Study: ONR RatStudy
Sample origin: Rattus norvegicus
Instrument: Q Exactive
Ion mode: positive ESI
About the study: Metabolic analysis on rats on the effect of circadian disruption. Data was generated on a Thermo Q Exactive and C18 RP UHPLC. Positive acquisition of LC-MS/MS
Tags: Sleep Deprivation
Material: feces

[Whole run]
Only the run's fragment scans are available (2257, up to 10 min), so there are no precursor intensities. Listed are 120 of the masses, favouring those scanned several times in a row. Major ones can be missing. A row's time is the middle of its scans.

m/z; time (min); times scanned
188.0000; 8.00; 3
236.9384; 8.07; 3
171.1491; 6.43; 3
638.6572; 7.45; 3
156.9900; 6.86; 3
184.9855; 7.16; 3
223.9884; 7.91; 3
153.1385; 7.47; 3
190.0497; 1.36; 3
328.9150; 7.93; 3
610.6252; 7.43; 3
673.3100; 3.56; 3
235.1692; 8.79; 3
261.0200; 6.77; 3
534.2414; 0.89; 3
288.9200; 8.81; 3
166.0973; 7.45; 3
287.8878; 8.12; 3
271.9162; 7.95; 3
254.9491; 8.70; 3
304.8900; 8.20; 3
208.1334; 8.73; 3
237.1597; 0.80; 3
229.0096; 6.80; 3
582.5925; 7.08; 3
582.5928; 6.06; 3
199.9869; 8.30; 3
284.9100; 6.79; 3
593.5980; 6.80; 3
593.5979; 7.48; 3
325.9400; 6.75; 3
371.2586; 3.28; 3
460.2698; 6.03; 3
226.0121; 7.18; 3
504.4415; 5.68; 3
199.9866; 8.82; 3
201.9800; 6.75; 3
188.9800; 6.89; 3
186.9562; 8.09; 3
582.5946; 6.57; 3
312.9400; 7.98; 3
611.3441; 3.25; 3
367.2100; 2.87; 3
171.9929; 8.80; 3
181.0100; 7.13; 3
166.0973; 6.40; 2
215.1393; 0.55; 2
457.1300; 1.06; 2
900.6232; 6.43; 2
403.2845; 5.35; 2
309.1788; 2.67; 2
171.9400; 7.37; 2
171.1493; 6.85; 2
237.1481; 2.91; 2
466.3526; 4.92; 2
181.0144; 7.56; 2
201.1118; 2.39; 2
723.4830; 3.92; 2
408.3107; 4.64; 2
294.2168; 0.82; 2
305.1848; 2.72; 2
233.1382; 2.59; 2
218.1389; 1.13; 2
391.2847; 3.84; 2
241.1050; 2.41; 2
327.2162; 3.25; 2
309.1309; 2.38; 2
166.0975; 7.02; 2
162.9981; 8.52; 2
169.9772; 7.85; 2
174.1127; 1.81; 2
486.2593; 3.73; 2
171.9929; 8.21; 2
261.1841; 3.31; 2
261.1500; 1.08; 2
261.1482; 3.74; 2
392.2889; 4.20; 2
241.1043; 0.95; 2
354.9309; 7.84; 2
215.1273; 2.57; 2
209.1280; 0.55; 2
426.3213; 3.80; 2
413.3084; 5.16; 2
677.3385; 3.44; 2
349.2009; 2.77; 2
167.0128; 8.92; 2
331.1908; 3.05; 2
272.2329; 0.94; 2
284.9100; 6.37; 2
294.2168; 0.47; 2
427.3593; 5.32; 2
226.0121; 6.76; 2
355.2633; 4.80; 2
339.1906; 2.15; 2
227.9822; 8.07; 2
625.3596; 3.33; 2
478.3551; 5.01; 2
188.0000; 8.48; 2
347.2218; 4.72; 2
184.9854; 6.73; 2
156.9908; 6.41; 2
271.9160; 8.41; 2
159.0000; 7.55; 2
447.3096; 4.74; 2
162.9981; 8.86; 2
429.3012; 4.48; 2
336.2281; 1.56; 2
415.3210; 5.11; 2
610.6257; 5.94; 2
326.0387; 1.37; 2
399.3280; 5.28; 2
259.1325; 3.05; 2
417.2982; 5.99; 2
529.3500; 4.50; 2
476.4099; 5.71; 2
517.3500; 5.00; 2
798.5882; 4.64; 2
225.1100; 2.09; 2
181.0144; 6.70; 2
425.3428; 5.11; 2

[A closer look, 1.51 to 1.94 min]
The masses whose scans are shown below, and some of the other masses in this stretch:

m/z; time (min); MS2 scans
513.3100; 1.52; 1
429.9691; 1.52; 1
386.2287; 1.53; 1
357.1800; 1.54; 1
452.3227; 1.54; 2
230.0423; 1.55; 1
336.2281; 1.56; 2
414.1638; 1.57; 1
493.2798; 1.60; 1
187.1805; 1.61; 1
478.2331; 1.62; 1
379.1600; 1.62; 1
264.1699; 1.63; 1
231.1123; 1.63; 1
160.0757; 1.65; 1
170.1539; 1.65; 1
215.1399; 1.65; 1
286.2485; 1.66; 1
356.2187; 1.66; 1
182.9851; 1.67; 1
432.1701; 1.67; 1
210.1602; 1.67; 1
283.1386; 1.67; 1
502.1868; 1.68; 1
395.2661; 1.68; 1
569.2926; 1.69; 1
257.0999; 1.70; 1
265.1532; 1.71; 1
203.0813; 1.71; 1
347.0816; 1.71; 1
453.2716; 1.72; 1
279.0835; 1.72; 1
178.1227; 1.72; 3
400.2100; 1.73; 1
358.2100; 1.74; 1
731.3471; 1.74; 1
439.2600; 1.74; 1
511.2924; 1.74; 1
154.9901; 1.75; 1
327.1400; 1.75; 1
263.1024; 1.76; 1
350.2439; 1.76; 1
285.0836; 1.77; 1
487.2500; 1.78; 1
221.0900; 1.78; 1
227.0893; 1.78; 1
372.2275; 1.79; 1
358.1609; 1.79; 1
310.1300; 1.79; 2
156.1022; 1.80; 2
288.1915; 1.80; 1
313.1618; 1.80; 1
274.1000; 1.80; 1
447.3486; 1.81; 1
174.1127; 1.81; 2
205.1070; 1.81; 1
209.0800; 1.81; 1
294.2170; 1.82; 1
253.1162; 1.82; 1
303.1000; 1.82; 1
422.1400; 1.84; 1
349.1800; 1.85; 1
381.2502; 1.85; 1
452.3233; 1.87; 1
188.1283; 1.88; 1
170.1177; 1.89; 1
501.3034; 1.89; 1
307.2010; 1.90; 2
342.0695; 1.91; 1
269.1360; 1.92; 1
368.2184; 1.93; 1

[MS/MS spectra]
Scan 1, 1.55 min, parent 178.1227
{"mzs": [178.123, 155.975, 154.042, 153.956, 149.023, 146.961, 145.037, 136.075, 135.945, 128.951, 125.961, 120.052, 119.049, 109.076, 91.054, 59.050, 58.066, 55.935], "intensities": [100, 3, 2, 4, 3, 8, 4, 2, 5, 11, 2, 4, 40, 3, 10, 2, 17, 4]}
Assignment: Tentatively trimethyl(phenacyl)azanium, C[N+](C)(C)CC(=O)c1ccccc1 (C11H16NO, [M]+).
Ranked candidates for C11H16NO [M]+:
trimethyl(phenacyl)azanium, C[N+](C)(C)CC(=O)c1ccccc1 0.60
not listed 0.40
Annotated peaks:
178.123 C11H16NO+ precursor
136.075 C8H10NO+
119.049 C8H7O+
91.054 C7H7+
59.050 C3H7O+
58.066 C3H8N+

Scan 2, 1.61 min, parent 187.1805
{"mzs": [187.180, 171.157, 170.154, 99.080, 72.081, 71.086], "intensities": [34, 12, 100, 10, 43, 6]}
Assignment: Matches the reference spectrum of putrescine-C6:0. Formula C10H22N2O, ion [M+H]+, structure CCCCCC(=O)NCCCCN.
Annotated peaks:
187.180 C10H23N2O+ precursor
170.154 C10H20NO+
99.080 C6H11O+ (piece *C(=O)CCCCC)
72.081 C4H10N+ (piece *CCCCN)
71.086 C5H11+ (piece *CCCCC)

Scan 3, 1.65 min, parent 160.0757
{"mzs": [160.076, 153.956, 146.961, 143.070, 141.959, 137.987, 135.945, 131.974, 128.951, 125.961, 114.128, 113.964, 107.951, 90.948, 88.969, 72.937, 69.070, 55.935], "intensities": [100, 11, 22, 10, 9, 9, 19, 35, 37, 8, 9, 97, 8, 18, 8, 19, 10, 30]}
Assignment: Ion formula probably C10H10NO+. Much of the strong signal is not assigned to this ion.

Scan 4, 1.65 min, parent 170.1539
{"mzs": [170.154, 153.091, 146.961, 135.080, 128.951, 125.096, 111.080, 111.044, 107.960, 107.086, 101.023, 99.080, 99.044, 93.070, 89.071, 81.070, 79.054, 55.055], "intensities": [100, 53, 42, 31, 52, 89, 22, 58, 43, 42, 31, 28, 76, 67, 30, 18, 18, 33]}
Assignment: Comes out with scan 2, and together they fit one molecule, C10H22N2O, as [M+H]+ there and [M+H-NH3]+ here. That would make the ion C10H20NO+.

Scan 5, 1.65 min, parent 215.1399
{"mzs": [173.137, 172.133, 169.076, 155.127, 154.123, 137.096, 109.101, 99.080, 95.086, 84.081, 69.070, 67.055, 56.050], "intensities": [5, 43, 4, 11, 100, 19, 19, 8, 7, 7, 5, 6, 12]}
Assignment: Likely Dethiobiotin, CC1NC(=O)NC1CCCCCC(=O)O (C10H18N2O3, [M+H]+).
Ranked candidates for C10H18N2O3 [M+H]+:
Dethiobiotin, CC1NC(=O)NC1CCCCCC(=O)O 0.77
not listed 0.23
Annotated peaks:
172.133 C9H18NO2+
154.123 C9H16NO+
137.096 C9H13O+
109.101 C8H13+
99.080 C6H11O+
95.086 C7H11+
84.081 C5H10N+
69.070 C5H9+
67.055 C5H7+
56.050 C3H6N+

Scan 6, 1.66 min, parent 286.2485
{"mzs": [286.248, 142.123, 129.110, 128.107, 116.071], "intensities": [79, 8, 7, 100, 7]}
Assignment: Likely formula C15H31N3O2 ([M+H]+, ion C15H32N3O2+).
Ranked candidates for C15H31N3O2 [M+H]+:
CCCC(=O)NCCCCNCCCNC(=O)CCC (in silico) 0.09
CC(C)C(=O)NCCCCNCCCNC(=O)C(C)C (in silico) 0.06
not listed 0.85
Annotated peaks:
286.248 C15H32N3O2+ precursor
142.123 C8H16NO+
128.107 C7H14NO+
116.071 C5H10NO2+

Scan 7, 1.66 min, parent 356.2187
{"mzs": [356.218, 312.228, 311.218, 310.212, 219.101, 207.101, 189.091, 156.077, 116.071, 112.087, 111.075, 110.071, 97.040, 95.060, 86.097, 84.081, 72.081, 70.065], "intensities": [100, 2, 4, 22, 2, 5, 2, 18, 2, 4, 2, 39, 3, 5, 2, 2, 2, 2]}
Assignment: Likely formula C17H29N3O5 ([M+H]+, ion C17H30N3O5+). Likely class: Carboxylic acids and derivatives.
Annotated peaks:
356.218 C17H30N3O5+ precursor
312.228 C16H30N3O3+
310.212 C16H28N3O3+
207.101 C12H15O3+
189.091 C12H13O2+
156.077 C6H10N3O2+
116.071 C5H10NO2+
112.087 C5H10N3+
110.071 C5H8N3+
97.040 C4H5N2O+
95.060 C5H7N2+
86.097 C5H12N+
84.081 C5H10N+
72.081 C4H10N+
70.065 C4H8N+

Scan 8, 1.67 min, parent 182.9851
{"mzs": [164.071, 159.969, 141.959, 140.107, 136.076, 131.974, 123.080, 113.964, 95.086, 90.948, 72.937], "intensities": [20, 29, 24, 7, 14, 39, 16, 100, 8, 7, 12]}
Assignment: Reads as inorganic or metal-containing ion.

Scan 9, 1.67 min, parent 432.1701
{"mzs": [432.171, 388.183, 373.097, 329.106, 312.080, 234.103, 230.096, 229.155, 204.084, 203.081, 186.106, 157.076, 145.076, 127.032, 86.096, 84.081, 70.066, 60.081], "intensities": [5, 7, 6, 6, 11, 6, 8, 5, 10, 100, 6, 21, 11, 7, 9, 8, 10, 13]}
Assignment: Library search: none. Candidate ion formulas, none certain: C20H26N5O4S+, score 0.13. Small ions: 157.076 C10H9N2+, 145.076 C9H9N2+, 86.096 C5H12N+, 84.081 C5H10N+, 70.066 C4H8N+, 60.081 C3H10N+.

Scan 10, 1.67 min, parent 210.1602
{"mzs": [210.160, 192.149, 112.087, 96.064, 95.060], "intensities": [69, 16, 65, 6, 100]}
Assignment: Likely formula C11H19N3O ([M+H]+, ion C11H20N3O+). Likely class: Fatty Acyls.
Annotated peaks:
210.160 C11H20N3O+ precursor
192.149 C11H18N3+
112.087 C5H10N3+
95.060 C5H7N2+

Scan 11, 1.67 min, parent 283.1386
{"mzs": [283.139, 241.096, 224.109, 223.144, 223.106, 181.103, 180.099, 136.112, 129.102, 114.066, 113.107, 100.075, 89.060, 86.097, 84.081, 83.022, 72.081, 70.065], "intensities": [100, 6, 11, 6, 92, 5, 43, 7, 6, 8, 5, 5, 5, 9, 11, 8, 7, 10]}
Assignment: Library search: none. Formula: undetermined. Small ions: 113.107 C6H13N2+, 89.060 C4H9O2+, 86.097 C5H12N+, 84.081 C5H10N+, 72.081 C4H10N+, 70.065 C4H8N+.

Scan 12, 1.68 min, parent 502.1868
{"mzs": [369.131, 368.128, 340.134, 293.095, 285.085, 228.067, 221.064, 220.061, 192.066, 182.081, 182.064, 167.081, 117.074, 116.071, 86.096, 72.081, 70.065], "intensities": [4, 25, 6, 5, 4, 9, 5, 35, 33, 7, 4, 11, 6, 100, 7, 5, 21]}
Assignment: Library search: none. Formula: undetermined. Small ions: 116.071 C5H10NO2+, 86.096 C5H12N+, 72.081 C4H10N+, 70.065 C4H8N+. Often a marker: 70.065 (proline immonium); isomers are possible.

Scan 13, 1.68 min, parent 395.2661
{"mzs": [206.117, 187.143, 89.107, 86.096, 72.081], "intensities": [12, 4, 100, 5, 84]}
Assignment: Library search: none. Candidate ion formulas, none certain: C20H35N4O4+, score 0.24. Small ions: 89.107 C4H13N2+, 72.081 C4H10N+.

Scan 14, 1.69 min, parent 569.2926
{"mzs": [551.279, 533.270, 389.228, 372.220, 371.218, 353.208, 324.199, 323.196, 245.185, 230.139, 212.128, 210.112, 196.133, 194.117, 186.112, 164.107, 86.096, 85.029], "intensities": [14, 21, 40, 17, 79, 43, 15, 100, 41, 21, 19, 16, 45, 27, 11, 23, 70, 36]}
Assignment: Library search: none. Formula: undetermined. Neutral losses: 2 H2O to 533.270, C6H12O6 to 389.228, C12H20O10 to 245.185. Small ions: 86.096 C5H12N+, 85.029 C4H5O2+. Often a marker: 86.096 (leucine or isoleucine immonium); isomers are possible.

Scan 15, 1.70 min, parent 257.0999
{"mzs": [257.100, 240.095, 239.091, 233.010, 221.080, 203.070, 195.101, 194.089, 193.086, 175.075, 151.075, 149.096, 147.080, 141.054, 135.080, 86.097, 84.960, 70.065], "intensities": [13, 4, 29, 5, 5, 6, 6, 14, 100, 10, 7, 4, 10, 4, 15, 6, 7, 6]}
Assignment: Likely formula C12H16O6 ([M+H]+, ion C12H17O6+).
Annotated peaks:
257.100 C12H17O6+ precursor
239.091 C12H15O5+
221.080 C12H13O4+
203.070 C12H11O3+
195.101 C11H15O3+
193.086 C11H13O3+
175.075 C11H11O2+
151.075 C9H11O2+
149.096 C10H13O+
147.080 C10H11O+
141.054 C7H9O3+
135.080 C9H11O+

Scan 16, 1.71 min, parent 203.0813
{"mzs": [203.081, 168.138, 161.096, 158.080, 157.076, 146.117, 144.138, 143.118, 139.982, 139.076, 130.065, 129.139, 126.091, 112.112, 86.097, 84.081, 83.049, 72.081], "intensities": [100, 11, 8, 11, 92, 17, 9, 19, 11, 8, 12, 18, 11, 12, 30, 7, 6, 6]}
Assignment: Likely formula C11H10N2O2 ([M+H]+, ion C11H11N2O2+).

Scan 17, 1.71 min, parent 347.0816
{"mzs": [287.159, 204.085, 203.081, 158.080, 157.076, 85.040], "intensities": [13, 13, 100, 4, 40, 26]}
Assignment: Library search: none. Candidate ion formulas, none certain: C15H15N4O4S+, score 0.15. Small ions: 157.076 C10H9N2+, 85.040 C3H5N2O+.

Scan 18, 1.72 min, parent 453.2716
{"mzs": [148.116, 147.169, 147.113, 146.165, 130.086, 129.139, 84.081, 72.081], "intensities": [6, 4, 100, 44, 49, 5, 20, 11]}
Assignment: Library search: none. Candidate ion formulas, none certain: C22H37N4O6+, score 0.09. Small ions: 146.165 C7H20N3+, 84.081 C5H10N+, 72.081 C4H10N+. Often a marker: 84.081 (lysine or pipecolate immonium); isomers are possible.

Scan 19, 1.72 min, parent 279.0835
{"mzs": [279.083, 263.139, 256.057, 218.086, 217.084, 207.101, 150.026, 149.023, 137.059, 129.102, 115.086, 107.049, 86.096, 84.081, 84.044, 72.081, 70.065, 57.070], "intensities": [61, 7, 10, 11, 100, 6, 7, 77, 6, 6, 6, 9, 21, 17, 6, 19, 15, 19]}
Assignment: Comes out with scan 15, and the two masses fit one molecule, C12H16O6, as [M+H]+ there and [M+Na]+ here. Without that clue: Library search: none. Candidate ion formulas, none certain: C10H19N2O3S2+, score 0.15. Small ions: 115.086 C5H11N2O+, 86.096 C5H12N+, 84.081 C5H10N+, 84.044 C4H6NO+, 72.081 C4H10N+, 70.065 C4H8N+, 57.070 C4H9+. Often a marker: 86.096 (leucine or isoleucine immonium), 84.081 (lysine or pipecolate immonium), 70.065 (proline immonium); isomers are possible.

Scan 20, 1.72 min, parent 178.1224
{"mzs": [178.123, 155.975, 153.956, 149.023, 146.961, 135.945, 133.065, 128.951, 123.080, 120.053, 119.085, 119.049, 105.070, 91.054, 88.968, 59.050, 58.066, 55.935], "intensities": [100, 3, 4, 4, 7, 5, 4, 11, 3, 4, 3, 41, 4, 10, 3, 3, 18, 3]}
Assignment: Tentatively trimethyl(phenacyl)azanium, C[N+](C)(C)CC(=O)c1ccccc1 (C11H16NO, [M]+).
Ranked candidates for C11H16NO [M]+:
trimethyl(phenacyl)azanium, C[N+](C)(C)CC(=O)c1ccccc1 0.60
not listed 0.40
Annotated peaks:
178.123 C11H16NO+ precursor
133.065 C9H9O+
123.080 C8H11O+
119.085 C9H11+
119.049 C8H7O+
105.070 C8H9+
91.054 C7H7+
59.050 C3H7O+
58.066 C3H8N+

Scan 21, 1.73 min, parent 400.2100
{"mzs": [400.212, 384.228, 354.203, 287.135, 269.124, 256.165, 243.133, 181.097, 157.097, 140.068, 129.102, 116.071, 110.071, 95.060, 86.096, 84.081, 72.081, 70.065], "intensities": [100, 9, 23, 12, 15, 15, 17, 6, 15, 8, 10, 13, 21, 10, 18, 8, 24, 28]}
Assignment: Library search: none. Candidate ion formulas, none certain: C19H26N7O3+, score 0.14. Small ions: 116.071 C5H10NO2+, 95.060 C5H7N2+, 86.096 C5H12N+, 84.081 C5H10N+, 72.081 C4H10N+, 70.065 C4H8N+. Often a marker: 86.096 (leucine or isoleucine immonium), 84.081 (lysine or pipecolate immonium), 70.065 (proline immonium); isomers are possible.

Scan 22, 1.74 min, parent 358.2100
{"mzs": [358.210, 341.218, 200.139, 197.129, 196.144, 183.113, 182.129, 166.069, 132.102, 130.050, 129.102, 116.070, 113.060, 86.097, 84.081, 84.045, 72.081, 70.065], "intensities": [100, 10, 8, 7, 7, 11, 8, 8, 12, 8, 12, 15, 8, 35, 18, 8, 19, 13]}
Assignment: Ion formula probably C18H29N3NaO3+. Another ion of the same compound would help confirm this.
Annotated peaks:
358.210 C18H29N3NaO3+ precursor
200.139 C9H18N3O2+
197.129 C10H17N2O2+
196.144 C10H18N3O+
182.129 C9H16N3O+
132.102 C6H14NO2+
130.050 C5H8NO3+
129.102 C6H13N2O+
116.070 C5H10NO2+
113.060 C6H9O2+
86.097 C5H12N+
84.081 C5H10N+
84.045 C4H6NO+
72.081 C4H10N+
70.065 C4H8N+

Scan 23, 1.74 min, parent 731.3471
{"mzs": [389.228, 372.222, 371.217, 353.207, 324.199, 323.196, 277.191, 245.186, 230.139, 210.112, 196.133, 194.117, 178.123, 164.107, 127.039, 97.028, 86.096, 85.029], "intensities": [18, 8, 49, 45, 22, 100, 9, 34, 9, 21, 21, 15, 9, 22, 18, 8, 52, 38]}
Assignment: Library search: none. Formula: undetermined. Small ions: 86.096 C5H12N+, 85.029 C4H5O2+. Often a marker: 86.096 (leucine or isoleucine immonium); isomers are possible.

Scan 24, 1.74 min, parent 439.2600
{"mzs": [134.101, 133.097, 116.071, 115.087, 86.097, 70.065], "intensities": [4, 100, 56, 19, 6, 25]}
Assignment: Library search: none. Candidate ion formulas, none certain: C26H35N2O4+, score 0.21. Small ions: 116.071 C5H10NO2+, 115.087 C5H11N2O+, 86.097 C5H12N+, 70.065 C4H8N+. Often a marker: 70.065 (proline immonium); isomers are possible.

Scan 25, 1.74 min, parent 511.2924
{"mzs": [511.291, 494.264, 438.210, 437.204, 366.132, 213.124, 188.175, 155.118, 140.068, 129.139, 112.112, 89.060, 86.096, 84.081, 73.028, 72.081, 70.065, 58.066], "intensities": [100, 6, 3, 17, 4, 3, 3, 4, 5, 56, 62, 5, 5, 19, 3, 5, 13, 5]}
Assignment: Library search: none. Formula: undetermined. Small ions: 129.139 C7H17N2+, 112.112 C7H14N+, 89.060 C4H9O2+, 86.096 C5H12N+, 84.081 C5H10N+, 72.081 C4H10N+, 70.065 C4H8N+, 58.066 C3H8N+. Often a marker: 84.081 (lysine or pipecolate immonium), 70.065 (proline immonium); isomers are possible.

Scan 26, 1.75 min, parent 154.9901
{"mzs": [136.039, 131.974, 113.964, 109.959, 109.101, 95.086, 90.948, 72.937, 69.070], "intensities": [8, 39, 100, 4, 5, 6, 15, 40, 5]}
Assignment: Reads as inorganic or metal-containing ion.

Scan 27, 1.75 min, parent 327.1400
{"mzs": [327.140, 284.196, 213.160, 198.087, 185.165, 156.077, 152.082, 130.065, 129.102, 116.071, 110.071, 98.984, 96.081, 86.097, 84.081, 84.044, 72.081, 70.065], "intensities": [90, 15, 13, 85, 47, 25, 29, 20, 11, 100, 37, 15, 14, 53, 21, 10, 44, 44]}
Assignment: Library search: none. Candidate ion formulas, none certain: C11H23N2O9+, score 0.44. Small ions: 116.071 C5H10NO2+, 96.081 C6H10N+, 86.097 C5H12N+, 84.081 C5H10N+, 84.044 C4H6NO+, 72.081 C4H10N+, 70.065 C4H8N+. Often a marker: 86.097 (leucine or isoleucine immonium), 84.081 (lysine or pipecolate immonium), 70.065 (proline immonium); isomers are possible.

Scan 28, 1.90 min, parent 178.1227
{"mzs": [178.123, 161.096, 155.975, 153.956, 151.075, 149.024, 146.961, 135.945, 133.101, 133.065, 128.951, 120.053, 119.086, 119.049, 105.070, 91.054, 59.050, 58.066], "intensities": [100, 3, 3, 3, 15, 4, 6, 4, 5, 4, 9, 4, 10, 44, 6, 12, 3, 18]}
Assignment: Likely formula C11H15NO ([M+H]+, ion C11H16NO+).
Annotated peaks:
178.123 C11H16NO+ precursor
161.096 C11H13O+
133.101 C10H13+
133.065 C9H9O+
119.086 C9H11+
119.049 C8H7O+
105.070 C8H9+
91.054 C7H7+
59.050 C3H7O+
58.066 C3H8N+

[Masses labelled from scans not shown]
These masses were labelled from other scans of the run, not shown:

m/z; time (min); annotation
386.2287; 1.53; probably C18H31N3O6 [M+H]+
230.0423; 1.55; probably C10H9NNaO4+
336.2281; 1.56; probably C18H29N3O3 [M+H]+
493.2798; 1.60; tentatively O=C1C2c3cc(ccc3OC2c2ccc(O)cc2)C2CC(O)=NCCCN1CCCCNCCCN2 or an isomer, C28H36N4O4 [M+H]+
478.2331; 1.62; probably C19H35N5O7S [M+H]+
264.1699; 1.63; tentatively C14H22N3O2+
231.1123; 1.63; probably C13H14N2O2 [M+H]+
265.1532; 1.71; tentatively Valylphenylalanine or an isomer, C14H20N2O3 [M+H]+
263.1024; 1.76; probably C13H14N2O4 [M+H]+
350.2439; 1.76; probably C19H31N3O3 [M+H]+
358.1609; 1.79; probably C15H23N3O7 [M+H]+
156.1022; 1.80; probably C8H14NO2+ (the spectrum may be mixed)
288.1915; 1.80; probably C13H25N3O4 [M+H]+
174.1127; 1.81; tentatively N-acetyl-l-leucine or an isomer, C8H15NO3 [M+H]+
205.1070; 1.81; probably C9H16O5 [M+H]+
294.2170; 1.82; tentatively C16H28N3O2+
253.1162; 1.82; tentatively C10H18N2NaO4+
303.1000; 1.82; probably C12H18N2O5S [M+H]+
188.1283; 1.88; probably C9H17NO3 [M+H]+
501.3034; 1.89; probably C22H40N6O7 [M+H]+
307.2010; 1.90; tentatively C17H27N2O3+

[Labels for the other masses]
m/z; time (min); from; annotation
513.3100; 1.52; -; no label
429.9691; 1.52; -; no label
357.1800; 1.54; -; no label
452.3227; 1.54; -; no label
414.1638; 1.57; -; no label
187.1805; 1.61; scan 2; putatively putrescine-C6:0, C10H22N2O [M+H]+
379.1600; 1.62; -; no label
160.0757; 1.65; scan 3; tentatively C10H10NO+ (the spectrum may be mixed)
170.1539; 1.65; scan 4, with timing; probably [M+H-NH3]+ of the molecule that gives 187.1805 (putatively putrescine-C6:0)
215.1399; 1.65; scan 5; likely Dethiobiotin, C10H18N2O3 [M+H]+
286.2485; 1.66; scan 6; probably C15H31N3O2 [M+H]+
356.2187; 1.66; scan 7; probably C17H29N3O5 [M+H]+
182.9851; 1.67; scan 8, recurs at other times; probably an inorganic or metal-containing ion (perhaps background, or a peak's tail)
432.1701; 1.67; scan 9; no label
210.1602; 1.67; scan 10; probably C11H19N3O [M+H]+
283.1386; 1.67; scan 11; no label
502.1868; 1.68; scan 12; no label
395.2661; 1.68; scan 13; no label
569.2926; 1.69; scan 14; no label
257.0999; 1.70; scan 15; probably C12H16O6 [M+H]+
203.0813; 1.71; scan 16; probably C11H10N2O2 [M+H]+
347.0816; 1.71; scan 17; no label
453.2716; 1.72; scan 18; no label
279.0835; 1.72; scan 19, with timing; probably [M+Na]+ of the molecule that gives 257.0999 (C12H16O6)
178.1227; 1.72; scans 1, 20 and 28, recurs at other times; tentatively trimethyl(phenacyl)azanium, C11H16NO [M]+ (perhaps background, or a peak's tail)
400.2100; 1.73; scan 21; no label
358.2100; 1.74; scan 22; tentatively C18H29N3NaO3+
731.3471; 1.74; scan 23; no label
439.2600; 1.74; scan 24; no label
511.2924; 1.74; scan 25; no label
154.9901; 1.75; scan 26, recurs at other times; probably an inorganic or metal-containing ion (perhaps background, or a peak's tail)
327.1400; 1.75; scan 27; no label
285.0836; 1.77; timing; probably [M+Na]+ of the molecule that gives 263.1024 (C13H14N2O4)
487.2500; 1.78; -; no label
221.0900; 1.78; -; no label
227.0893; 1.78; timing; probably [M+Na]+ of the molecule that gives 205.1070 (C9H16O5)
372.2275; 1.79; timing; probably [M+Na]+ of the molecule that gives 350.2439 (C19H31N3O3)
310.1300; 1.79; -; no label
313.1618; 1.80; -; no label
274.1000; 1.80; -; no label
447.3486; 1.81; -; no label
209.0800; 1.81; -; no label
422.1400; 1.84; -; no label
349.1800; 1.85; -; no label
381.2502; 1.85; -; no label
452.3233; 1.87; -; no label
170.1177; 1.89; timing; probably [M+H-H2O]+ of the molecule that gives 188.1283 (C9H17NO3)
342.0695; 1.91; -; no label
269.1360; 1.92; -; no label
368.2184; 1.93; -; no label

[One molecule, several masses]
- At 1.61 min, 2 masses probably come from one molecule, putatively putrescine-C6:0 (C10H22N2O): 187.1805 [M+H]+ and 170.1539 [M+H-NH3]+.
- At 1.70 min, 2 masses probably come from one molecule, C12H16O6: 257.0999 [M+H]+ and 279.0835 [M+Na]+.
- At 1.76 min, 2 masses probably come from one molecule, C13H14N2O4: 263.1024 [M+H]+ and 285.0836 [M+Na]+.
- At 1.76 min, 2 masses probably come from one molecule, C19H31N3O3: 350.2439 [M+H]+ and 372.2275 [M+Na]+.
- At 1.81 min, 2 masses probably come from one molecule, C9H16O5: 205.1070 [M+H]+ and 227.0893 [M+Na]+.
- At 1.88 min, 2 masses probably come from one molecule, C9H17NO3: 188.1283 [M+H]+ and 170.1177 [M+H-H2O]+.